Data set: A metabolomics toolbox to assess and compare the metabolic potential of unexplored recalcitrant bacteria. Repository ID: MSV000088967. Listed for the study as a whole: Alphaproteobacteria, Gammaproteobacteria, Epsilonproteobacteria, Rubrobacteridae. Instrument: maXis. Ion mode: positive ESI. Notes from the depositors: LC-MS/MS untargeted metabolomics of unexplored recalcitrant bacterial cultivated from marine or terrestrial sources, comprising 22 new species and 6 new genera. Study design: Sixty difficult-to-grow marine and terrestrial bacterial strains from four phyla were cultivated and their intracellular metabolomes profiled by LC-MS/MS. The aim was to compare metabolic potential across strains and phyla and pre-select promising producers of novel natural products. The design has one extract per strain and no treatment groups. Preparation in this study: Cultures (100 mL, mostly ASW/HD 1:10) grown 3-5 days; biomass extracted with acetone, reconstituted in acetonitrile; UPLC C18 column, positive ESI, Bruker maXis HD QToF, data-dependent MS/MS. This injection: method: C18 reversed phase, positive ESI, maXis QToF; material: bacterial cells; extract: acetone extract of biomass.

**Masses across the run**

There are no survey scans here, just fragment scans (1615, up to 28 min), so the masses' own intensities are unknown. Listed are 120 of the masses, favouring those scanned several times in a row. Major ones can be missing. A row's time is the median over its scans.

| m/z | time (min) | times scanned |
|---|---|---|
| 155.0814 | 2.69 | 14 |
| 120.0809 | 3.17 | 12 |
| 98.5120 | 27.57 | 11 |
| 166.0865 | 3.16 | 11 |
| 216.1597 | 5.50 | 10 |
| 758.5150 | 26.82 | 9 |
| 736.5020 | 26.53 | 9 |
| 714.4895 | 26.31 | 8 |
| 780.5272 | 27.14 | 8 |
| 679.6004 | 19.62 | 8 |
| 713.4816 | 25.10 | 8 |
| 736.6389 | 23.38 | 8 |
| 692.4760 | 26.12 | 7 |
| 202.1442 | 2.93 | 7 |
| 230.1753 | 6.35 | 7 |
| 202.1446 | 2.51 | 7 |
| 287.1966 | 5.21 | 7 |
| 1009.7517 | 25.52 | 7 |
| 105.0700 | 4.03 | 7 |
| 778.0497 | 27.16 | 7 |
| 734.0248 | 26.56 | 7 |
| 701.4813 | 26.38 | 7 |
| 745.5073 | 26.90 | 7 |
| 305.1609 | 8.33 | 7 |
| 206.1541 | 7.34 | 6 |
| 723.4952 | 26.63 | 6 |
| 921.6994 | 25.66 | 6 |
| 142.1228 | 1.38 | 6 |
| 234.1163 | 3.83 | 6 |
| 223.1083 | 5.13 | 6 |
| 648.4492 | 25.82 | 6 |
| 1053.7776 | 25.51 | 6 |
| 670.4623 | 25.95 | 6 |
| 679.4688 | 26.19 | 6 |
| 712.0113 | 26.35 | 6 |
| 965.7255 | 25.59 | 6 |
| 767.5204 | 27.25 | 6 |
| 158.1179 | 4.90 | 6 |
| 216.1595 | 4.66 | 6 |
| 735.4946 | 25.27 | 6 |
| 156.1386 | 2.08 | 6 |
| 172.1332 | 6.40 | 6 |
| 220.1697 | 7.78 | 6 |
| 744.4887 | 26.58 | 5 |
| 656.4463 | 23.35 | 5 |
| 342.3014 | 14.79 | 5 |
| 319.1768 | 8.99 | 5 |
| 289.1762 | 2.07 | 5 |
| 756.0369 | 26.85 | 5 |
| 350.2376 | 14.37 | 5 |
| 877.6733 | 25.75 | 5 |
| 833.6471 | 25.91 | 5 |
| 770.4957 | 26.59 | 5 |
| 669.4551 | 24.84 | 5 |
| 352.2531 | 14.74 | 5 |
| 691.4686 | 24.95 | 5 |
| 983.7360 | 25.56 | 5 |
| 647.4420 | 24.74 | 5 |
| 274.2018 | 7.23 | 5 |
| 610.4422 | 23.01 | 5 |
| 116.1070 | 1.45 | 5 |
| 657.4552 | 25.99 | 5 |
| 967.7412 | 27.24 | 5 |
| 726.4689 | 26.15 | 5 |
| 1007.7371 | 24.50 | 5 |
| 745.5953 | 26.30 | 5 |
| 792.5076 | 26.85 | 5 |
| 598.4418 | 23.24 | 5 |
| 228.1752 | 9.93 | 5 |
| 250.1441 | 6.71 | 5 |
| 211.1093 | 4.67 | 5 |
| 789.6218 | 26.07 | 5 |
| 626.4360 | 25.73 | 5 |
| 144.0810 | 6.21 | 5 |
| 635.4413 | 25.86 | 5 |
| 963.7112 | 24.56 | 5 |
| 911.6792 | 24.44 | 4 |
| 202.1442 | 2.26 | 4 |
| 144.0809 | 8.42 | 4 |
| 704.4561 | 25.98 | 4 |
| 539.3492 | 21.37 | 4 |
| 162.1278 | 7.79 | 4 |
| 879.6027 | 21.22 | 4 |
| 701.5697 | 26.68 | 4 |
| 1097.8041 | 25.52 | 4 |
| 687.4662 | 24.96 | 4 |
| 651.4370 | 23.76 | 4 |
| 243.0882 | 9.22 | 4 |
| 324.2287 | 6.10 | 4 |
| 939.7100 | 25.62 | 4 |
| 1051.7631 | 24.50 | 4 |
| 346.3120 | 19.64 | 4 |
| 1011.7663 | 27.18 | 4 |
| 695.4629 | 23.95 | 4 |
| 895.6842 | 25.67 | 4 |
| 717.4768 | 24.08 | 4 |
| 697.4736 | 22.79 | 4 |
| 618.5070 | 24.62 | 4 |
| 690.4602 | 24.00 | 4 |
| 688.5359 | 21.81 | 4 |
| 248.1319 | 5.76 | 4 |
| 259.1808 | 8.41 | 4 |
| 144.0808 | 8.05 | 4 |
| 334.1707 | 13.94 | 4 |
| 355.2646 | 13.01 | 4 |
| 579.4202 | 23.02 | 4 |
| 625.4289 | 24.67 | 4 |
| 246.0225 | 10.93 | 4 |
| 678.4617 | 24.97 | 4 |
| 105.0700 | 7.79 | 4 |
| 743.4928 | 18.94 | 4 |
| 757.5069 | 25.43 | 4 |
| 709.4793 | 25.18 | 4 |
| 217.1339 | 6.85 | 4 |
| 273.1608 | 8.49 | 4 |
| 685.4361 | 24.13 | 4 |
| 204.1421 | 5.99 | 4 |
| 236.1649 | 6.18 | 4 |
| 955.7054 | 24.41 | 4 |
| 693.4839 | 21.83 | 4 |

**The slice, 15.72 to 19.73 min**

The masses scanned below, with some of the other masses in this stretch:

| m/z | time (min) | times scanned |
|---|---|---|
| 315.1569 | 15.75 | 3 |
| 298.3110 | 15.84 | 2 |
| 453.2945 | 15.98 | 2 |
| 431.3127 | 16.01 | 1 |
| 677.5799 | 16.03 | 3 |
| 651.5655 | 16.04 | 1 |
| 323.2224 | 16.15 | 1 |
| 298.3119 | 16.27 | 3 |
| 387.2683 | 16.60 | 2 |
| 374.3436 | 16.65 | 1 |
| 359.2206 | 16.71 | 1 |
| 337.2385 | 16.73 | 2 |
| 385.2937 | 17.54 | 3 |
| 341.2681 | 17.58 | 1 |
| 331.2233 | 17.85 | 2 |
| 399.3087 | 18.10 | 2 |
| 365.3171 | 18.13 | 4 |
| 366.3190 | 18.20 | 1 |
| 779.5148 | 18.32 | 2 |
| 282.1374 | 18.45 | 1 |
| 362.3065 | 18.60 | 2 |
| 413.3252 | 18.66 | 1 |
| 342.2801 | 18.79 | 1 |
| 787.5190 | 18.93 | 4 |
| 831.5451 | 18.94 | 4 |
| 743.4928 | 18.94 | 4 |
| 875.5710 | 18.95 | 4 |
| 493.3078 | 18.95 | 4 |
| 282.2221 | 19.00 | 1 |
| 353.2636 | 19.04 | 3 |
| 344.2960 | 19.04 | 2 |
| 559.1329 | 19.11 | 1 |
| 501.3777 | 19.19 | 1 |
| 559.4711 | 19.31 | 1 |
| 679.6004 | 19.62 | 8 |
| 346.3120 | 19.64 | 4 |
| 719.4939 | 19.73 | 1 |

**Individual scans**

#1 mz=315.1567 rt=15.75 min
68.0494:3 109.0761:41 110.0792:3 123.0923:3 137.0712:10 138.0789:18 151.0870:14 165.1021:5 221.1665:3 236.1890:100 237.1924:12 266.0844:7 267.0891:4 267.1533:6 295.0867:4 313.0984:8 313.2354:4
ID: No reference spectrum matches. Formula candidates: C15H27N2OS2+, score 0.22. By mass alone: 109.0761 C6H9N2+.

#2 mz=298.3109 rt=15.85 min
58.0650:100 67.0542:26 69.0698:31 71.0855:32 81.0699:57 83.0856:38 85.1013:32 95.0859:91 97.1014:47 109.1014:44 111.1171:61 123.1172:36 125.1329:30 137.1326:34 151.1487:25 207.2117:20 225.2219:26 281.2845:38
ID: Likely formula C19H39NO ([M+H]+, ion C19H40NO+).
Peaks:
- 58.0650 C3H8N+
- 67.0542 C5H7+
- 69.0698 C5H9+
- 71.0855 C5H11+
- 81.0699 C6H9+
- 83.0856 C6H11+
- 85.1013 C6H13+
- 95.0859 C7H11+
- 97.1014 C7H13+
- 109.1014 C8H13+
- 111.1171 C8H15+
- 123.1172 C9H15+
- 125.1329 C9H17+
- 137.1326 C10H17+
- 151.1487 C11H19+
- 225.2219 C15H29O+ (C4H11N lost)
- 281.2845 C19H37O+ (NH3 lost)

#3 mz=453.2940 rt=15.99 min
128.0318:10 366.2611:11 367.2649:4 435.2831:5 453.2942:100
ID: Likely formula C22H42N2O6 ([M+Na]+, ion C22H42N2NaO6+). Class: Carboxylic acids and derivatives.
Peaks:
- 128.0318 C3H7NNaO3+
- 366.2611 C19H37NNaO4+ (C3H5NO2 lost)
- 435.2831 C22H40N2NaO5+ (H2O lost)
- 453.2942 precursor
Chance of each structure for C22H42N2O6 [M+Na]+:
- N-3-hydroxy-13-methyl-hexadecanoyl glycyl-serine, CC(C)CCCCCCCCCCCC(O)CC(=O)NCC(=O)NC(CO)C(=O)O: 0.25
- CCCCCCCCCCCCCCC(O)CC(=O)NCC(=O)NC(CO)C(=O)O (in silico): 0.06
- CCCC(C)CCCCCCCCCC(O)CC(=O)NCC(=O)NC(CO)C(=O)O: 0.04
- none of these: 0.65

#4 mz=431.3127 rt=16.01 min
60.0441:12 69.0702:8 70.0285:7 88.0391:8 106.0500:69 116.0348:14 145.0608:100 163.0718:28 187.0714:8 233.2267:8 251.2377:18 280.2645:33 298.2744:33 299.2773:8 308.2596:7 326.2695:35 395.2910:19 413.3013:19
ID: Appears at about the same time as scan 3, and the two masses fit one molecule, C22H42N2O6, as [M+Na]+ there and [M+H]+ here. That would make the ion C22H43N2O6+.
Peaks:
- 60.0441 C2H6NO+
- 69.0702 C5H9+
- 70.0285 C3H4NO+
- 88.0391 C3H6NO2+
- 106.0500 C3H8NO3+
- 116.0348 C4H6NO3+
- 145.0608 C5H9N2O3+
- 163.0718 C5H11N2O4+
- 187.0714 C7H11N2O4+
- 233.2267 C17H29+
- 251.2377 C17H31O+
- 280.2645 C18H34NO+
- 298.2744 C18H36NO2+
- 308.2596 C19H34NO2+
- 326.2695 C19H36NO3+
- 395.2910 C22H39N2O4+ (2 H2O lost)
- 413.3013 C22H41N2O5+ (H2O lost)

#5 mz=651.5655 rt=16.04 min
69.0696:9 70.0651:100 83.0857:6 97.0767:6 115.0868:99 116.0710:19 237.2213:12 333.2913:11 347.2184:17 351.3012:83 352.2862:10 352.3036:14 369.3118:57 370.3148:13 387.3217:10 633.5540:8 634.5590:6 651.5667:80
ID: Likely formula C39H74N2O5 ([M+H]+, ion C39H75N2O5+). Class: Carboxylic acids and derivatives.
Peaks:
- 69.0696 C5H9+
- 70.0651 C4H8N+
- 83.0857 C6H11+
- 97.0767 C5H9N2+
- 115.0868 C5H11N2O+
- 116.0710 C5H10NO2+
- 237.2213 C16H29O+
- 333.2913 C21H37N2O+
- 351.3012 C21H39N2O2+
- 352.2862 C21H38NO3+
- 369.3118 C21H41N2O3+
- 387.3217 C21H43N2O4+
- 633.5540 C39H73N2O4+ (H2O lost)
- 651.5667 precursor
Chance of each structure for C39H74N2O5 [M+H]+:
- CCCCCCCCC=CCCCCCCCC(=O)OC(CCCCCCCCCCCCC)CC(=O)NC(CCCN)C(=O)O (in silico): 0.12
- CCCCCCCCC=CCCCCCCCC(=O)OC(CCCCCCCC)CCCCCCC(=O)NC(CCCN)C(=O)O: 0.08
- CCCCCCC=CCCCCCCCC(=O)OC(CCCCCCCCC)CCCCCCCC(=O)NC(CCCN)C(=O)O: 0.05
- none of these: 0.75

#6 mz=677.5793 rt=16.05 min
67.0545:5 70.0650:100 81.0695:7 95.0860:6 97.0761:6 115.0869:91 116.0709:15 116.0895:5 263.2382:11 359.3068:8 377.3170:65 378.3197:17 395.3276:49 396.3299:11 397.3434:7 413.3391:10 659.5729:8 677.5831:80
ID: [M+H]+ of C41H76N2O5; a weak lead is CCCCCCCCC=CCCCCCCCC(=O)OC(C=CCCCCCCCC)CCCCCCC(=O)NC(CCCN)C(=O)O or something close to it.
Peaks:
- 67.0545 C5H7+
- 70.0650 C4H8N+
- 81.0695 C6H9+
- 95.0860 C7H11+
- 97.0761 C5H9N2+
- 115.0869 C5H11N2O+
- 116.0709 C5H10NO2+
- 263.2382 C18H31O+
- 359.3068 C23H39N2O+
- 377.3170 C23H41N2O2+
- 395.3276 C23H43N2O3+
- 397.3434 C23H45N2O3+
- 413.3391 C23H45N2O4+
- 659.5729 C41H75N2O4+ (H2O lost)
- 677.5831 precursor
Chance of each structure for C41H76N2O5 [M+H]+:
- CCCCCCCCC=CCCCCCCCC(=O)OC(C=CCCCCCCCC)CCCCCCC(=O)NC(CCCN)C(=O)O: 0.18
- none of these: 0.82

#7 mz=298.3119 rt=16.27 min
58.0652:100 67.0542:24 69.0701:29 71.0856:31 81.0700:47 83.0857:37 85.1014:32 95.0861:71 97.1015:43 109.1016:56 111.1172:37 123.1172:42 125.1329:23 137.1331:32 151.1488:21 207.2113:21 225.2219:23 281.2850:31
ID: Likely formula C19H39NO ([M+H]+, ion C19H40NO+).
Peaks:
- 58.0652 C3H8N+
- 67.0542 C5H7+
- 69.0701 C5H9+
- 71.0856 C5H11+
- 81.0700 C6H9+
- 83.0857 C6H11+
- 85.1014 C6H13+
- 95.0861 C7H11+
- 97.1015 C7H13+
- 109.1016 C8H13+
- 111.1172 C8H15+
- 123.1172 C9H15+
- 125.1329 C9H17+
- 137.1331 C10H17+
- 151.1488 C11H19+
- 225.2219 C15H29O+ (C4H11N lost)
- 281.2850 C19H37O+ (NH3 lost)

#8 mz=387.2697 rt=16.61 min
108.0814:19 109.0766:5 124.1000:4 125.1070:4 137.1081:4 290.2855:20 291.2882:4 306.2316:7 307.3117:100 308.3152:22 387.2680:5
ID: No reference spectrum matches. Formula: undetermined. Precursor loses SO3 to 307.3117. By mass alone: 108.0814 C7H10N+.

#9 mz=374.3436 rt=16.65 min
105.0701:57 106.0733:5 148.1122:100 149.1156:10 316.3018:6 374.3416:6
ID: Ion formula probably C25H44NO+.
Peaks:
- 105.0701 C8H9+
- 148.1122 C10H14N+
- 316.3018 C22H38N+ (C3H6O lost)
- 374.3416 precursor

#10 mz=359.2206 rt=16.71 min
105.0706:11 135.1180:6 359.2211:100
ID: Likely formula C20H32O4 ([M+Na]+, ion C20H32NaO4+). Another ion of the same compound would help confirm this.
Peaks:
- 105.0706 C8H9+
- 135.1180 C10H15+
- 359.2211 precursor

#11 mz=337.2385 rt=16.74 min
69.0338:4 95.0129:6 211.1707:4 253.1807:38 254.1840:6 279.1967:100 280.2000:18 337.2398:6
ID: Appears at about the same time as scan 10, and the two masses fit one molecule, C20H32O4, as [M+Na]+ there and [M+H]+ here. That would make the ion C20H33O4+.
Peaks:
- 95.0129 C5H3O2+
- 211.1707 C13H23O2+
- 253.1807 C15H25O3+ (C5H8O lost)
- 279.1967 C17H27O3+ (C3H6O lost)
- 337.2398 precursor

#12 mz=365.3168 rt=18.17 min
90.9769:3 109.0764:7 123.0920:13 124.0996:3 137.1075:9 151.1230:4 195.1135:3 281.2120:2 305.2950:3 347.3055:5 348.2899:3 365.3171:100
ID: Likely formula C22H40N2O2 ([M+H]+, ion C22H41N2O2+).
Peaks:
- 109.0764 C6H9N2+
- 123.0920 C7H11N2+
- 137.1075 C8H13N2+
- 151.1230 C9H15N2+
- 195.1135 C10H15N2O2+
- 305.2950 C20H37N2+ (C2H4O2 lost)
- 347.3055 C22H39N2O+ (H2O lost)
- 348.2899 C22H38NO2+ (NH3 lost)
- 365.3171 precursor

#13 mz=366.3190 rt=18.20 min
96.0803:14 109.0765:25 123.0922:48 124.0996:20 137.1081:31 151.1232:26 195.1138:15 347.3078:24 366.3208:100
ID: Ion formula probably C22H41N2O2+. The selected precursor is its M+1 isotope peak.

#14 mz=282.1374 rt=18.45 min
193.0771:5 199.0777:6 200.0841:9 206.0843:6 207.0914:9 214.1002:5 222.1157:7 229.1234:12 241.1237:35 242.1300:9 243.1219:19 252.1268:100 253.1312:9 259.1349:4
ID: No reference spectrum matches. Formula candidates: C14H21ClN3O+, score 0.30. Precursor loses CH2O to 252.1268.

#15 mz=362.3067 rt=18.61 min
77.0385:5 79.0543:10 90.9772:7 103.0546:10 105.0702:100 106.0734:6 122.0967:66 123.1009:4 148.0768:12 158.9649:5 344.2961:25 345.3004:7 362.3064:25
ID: Composition C23H40NO2+; not identified further. Class: Fatty Acyls.
Peaks:
- 77.0385 C6H5+
- 79.0543 C6H7+
- 103.0546 C8H7+
- 105.0702 C8H9+
- 122.0967 C8H12N+
- 148.0768 C9H10NO+
- 344.2961 C23H38NO+ (H2O lost)
- 362.3064 precursor

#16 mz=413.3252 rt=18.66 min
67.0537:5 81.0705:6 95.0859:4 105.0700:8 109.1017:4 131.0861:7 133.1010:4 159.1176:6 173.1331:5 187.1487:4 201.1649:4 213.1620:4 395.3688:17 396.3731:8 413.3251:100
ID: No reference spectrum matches. Formula: undetermined. By mass alone: 173.1331 C13H17+, 159.1176 C12H15+, 131.0861 C10H11+, 109.1017 C8H13+, 105.0700 C8H9+, 95.0859 C7H11+, 81.0705 C6H9+.

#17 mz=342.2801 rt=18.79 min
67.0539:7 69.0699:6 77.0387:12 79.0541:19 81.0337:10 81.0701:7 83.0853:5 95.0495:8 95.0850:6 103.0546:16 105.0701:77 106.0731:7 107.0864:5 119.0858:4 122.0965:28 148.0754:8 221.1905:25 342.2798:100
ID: Ion formula probably C23H36NO+.
Peaks:
- 67.0539 C5H7+
- 69.0699 C5H9+
- 77.0387 C6H5+
- 79.0541 C6H7+
- 81.0337 C5H5O+
- 81.0701 C6H9+
- 83.0853 C6H11+
- 95.0495 C6H7O+
- 95.0850 C7H11+
- 103.0546 C8H7+
- 105.0701 C8H9+
- 107.0864 C8H11+
- 119.0858 C9H11+
- 122.0965 C8H12N+
- 148.0754 C9H10NO+
- 221.1905 C15H25O+
- 342.2798 precursor

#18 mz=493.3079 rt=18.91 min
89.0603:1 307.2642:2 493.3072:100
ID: Ion formula probably C30H41N2O4+. This scan alone may not settle the call.
Peaks:
- 307.2642 C20H35O2+
- 493.3072 precursor

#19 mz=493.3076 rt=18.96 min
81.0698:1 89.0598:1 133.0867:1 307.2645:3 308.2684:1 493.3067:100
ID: Ion formula probably C30H41N2O4+. This scan alone may not settle the call.
Peaks:
- 81.0698 C6H9+
- 307.2645 C20H35O2+
- 493.3067 precursor

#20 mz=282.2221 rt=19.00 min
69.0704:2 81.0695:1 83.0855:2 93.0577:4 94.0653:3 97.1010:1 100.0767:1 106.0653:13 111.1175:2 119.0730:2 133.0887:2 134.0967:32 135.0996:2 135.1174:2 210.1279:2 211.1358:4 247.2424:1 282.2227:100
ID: [M+H]+ of C20H27N; best candidate, uncertain: N-phenyl-4-(2,4,4-trimethylpentan-2-yl)aniline, CC(C)(C)CC(C)(C)c1ccc(Nc2ccccc2)cc1. Class: Benzene and substituted derivatives.
Peaks:
- 69.0704 C5H9+
- 81.0695 C6H9+
- 83.0855 C6H11+
- 94.0653 C6H8N+
- 97.1010 C7H13+
- 106.0653 C7H8N+
- 111.1175 C8H15+
- 134.0967 C9H12N+
- 135.1174 C10H15+
- 210.1279 C15H16N+ (C5H12 lost)
- 282.2227 precursor
Chance of each structure for C20H27N [M+H]+:
- N-phenyl-4-(2,4,4-trimethylpentan-2-yl)aniline, CC(C)(C)CC(C)(C)c1ccc(Nc2ccccc2)cc1: 0.53
- DBDPA, CC(C)(C)c1ccc(Nc2ccc(C(C)(C)C)cc2)cc1: 0.10
- 4-(2-methylheptan-2-yl)-N-phenylaniline, CCCCCC(C)(C)c1ccc(Nc2ccccc2)cc1: 0.06
- none of these: 0.31

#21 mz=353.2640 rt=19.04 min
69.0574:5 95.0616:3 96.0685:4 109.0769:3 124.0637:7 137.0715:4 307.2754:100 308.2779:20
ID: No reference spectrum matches. Formula candidates: C20H37N2OS+, score 0.42.

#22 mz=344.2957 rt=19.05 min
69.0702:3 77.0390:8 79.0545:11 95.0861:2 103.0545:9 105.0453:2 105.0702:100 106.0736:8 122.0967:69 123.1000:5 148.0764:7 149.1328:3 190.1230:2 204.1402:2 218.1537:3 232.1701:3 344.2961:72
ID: Likely formula C23H37NO ([M+H]+, ion C23H38NO+).
Peaks:
- 77.0390 C6H5+
- 79.0545 C6H7+
- 103.0545 C8H7+
- 105.0702 C8H9+
- 122.0967 C8H12N+
- 148.0764 C9H10NO+
- 344.2961 precursor

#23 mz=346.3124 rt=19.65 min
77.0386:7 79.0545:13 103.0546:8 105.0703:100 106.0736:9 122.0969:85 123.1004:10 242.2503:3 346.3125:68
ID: Likely formula C23H39NO ([M+H]+, ion C23H40NO+). Class: Fatty Acyls.
Peaks:
- 77.0386 C6H5+
- 79.0545 C6H7+
- 103.0546 C8H7+
- 105.0703 C8H9+
- 122.0969 C8H12N+
- 346.3125 precursor
Chance of each structure for C23H39NO [M+H]+:
- N-(2-phenylethyl)pentadecanamide, CCCCCCCCCCCCCCC(=O)NCCc1ccccc1: 0.05
- none of these: 0.95

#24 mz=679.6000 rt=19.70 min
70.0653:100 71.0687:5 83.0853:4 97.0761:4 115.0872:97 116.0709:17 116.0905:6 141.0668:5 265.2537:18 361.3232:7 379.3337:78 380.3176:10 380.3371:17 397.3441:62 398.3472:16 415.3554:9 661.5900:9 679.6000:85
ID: Likely formula C41H78N2O5 ([M+H]+, ion C41H79N2O5+). Class: Carboxylic acids and derivatives. This scan alone may not settle the call.
Peaks:
- 70.0653 C4H8N+
- 115.0872 C5H11N2O+
- 116.0709 C5H10NO2+
- 141.0668 C6H9N2O2+
- 265.2537 C18H33O+
- 361.3232 C23H41N2O+
- 379.3337 C23H43N2O2+
- 380.3176 C23H42NO3+
- 397.3441 C23H45N2O3+
- 415.3554 C23H47N2O4+
- 661.5900 C41H77N2O4+ (H2O lost)
- 679.6000 precursor
Chance of each structure for C41H78N2O5 [M+H]+:
- CCCCCCCCC=CCCCCCCCC(=O)OC(CCCCCCCCC)CCCCCCCC(=O)NC(CCCN)C(=O)O: 0.08
- CCCCCCCCC=CCCCCCCCC(=O)OC(CCCCCCCCCCCCCCC)CC(=O)NC(CCCN)C(=O)O (in silico): 0.05
- none of these: 0.87

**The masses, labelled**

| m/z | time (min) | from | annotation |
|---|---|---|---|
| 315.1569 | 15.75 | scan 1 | not assigned |
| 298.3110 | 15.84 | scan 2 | probably C19H39NO [M+H]+ |
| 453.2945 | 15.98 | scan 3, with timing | probably [M+Na]+ of the molecule that gives 431.3127 (C22H42N2O6) |
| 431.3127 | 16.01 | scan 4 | probably C22H42N2O6 [M+H]+ |
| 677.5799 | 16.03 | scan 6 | tentatively CCCCCCCCC=CCCCCCCCC(=O)OC(C=CCCCCCCCC)CCCCCCC(=O)NC(CCCN)C(=O)O or an isomer, C41H76N2O5 [M+H]+ |
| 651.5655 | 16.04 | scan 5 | probably C39H74N2O5 [M+H]+ |
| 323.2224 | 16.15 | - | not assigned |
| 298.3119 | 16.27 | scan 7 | probably C19H39NO [M+H]+ |
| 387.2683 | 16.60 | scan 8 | not assigned |
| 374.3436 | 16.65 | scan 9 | tentatively C25H44NO+ |
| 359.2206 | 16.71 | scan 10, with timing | probably [M+Na]+ of the molecule that gives 337.2385 (C20H32O4) |
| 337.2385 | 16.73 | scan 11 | probably C20H32O4 [M+H]+ |
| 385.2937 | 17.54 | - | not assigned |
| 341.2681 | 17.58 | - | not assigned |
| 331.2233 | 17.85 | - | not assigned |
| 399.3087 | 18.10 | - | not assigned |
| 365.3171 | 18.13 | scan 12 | probably C22H40N2O2 [M+H]+ |
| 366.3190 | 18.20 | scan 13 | perhaps an isotope peak of C22H41N2O2+ |
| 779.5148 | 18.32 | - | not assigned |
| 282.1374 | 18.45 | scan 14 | not assigned |
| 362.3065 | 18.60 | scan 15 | C23H40NO2+ |
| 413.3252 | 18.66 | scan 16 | not assigned |
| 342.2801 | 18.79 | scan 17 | tentatively C23H36NO+ |
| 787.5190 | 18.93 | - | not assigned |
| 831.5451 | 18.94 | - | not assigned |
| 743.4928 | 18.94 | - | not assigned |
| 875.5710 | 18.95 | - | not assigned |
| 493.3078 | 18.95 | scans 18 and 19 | tentatively C30H41N2O4+ |
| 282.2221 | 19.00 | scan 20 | tentatively N-phenyl-4-(2,4,4-trimethylpentan-2-yl)aniline, C20H27N [M+H]+, usually a lab contaminant |
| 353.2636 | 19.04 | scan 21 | not assigned |
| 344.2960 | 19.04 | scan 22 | probably C23H37NO [M+H]+ |
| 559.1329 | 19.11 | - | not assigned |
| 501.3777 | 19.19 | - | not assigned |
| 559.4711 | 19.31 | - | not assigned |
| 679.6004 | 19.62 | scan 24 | probably C41H78N2O5 [M+H]+ |
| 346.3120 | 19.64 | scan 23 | probably C23H39NO [M+H]+ |
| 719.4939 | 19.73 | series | probably an ethoxylated polymer, in a series 44.026 Da apart in neutral mass |

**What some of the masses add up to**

- At 16.01 min, 2 masses probably come from one molecule, C22H42N2O6: 431.3127 [M+H]+ and 453.2945 [M+Na]+.
- At 16.73 min, 2 masses probably come from one molecule, C20H32O4: 337.2385 [M+H]+ and 359.2206 [M+Na]+.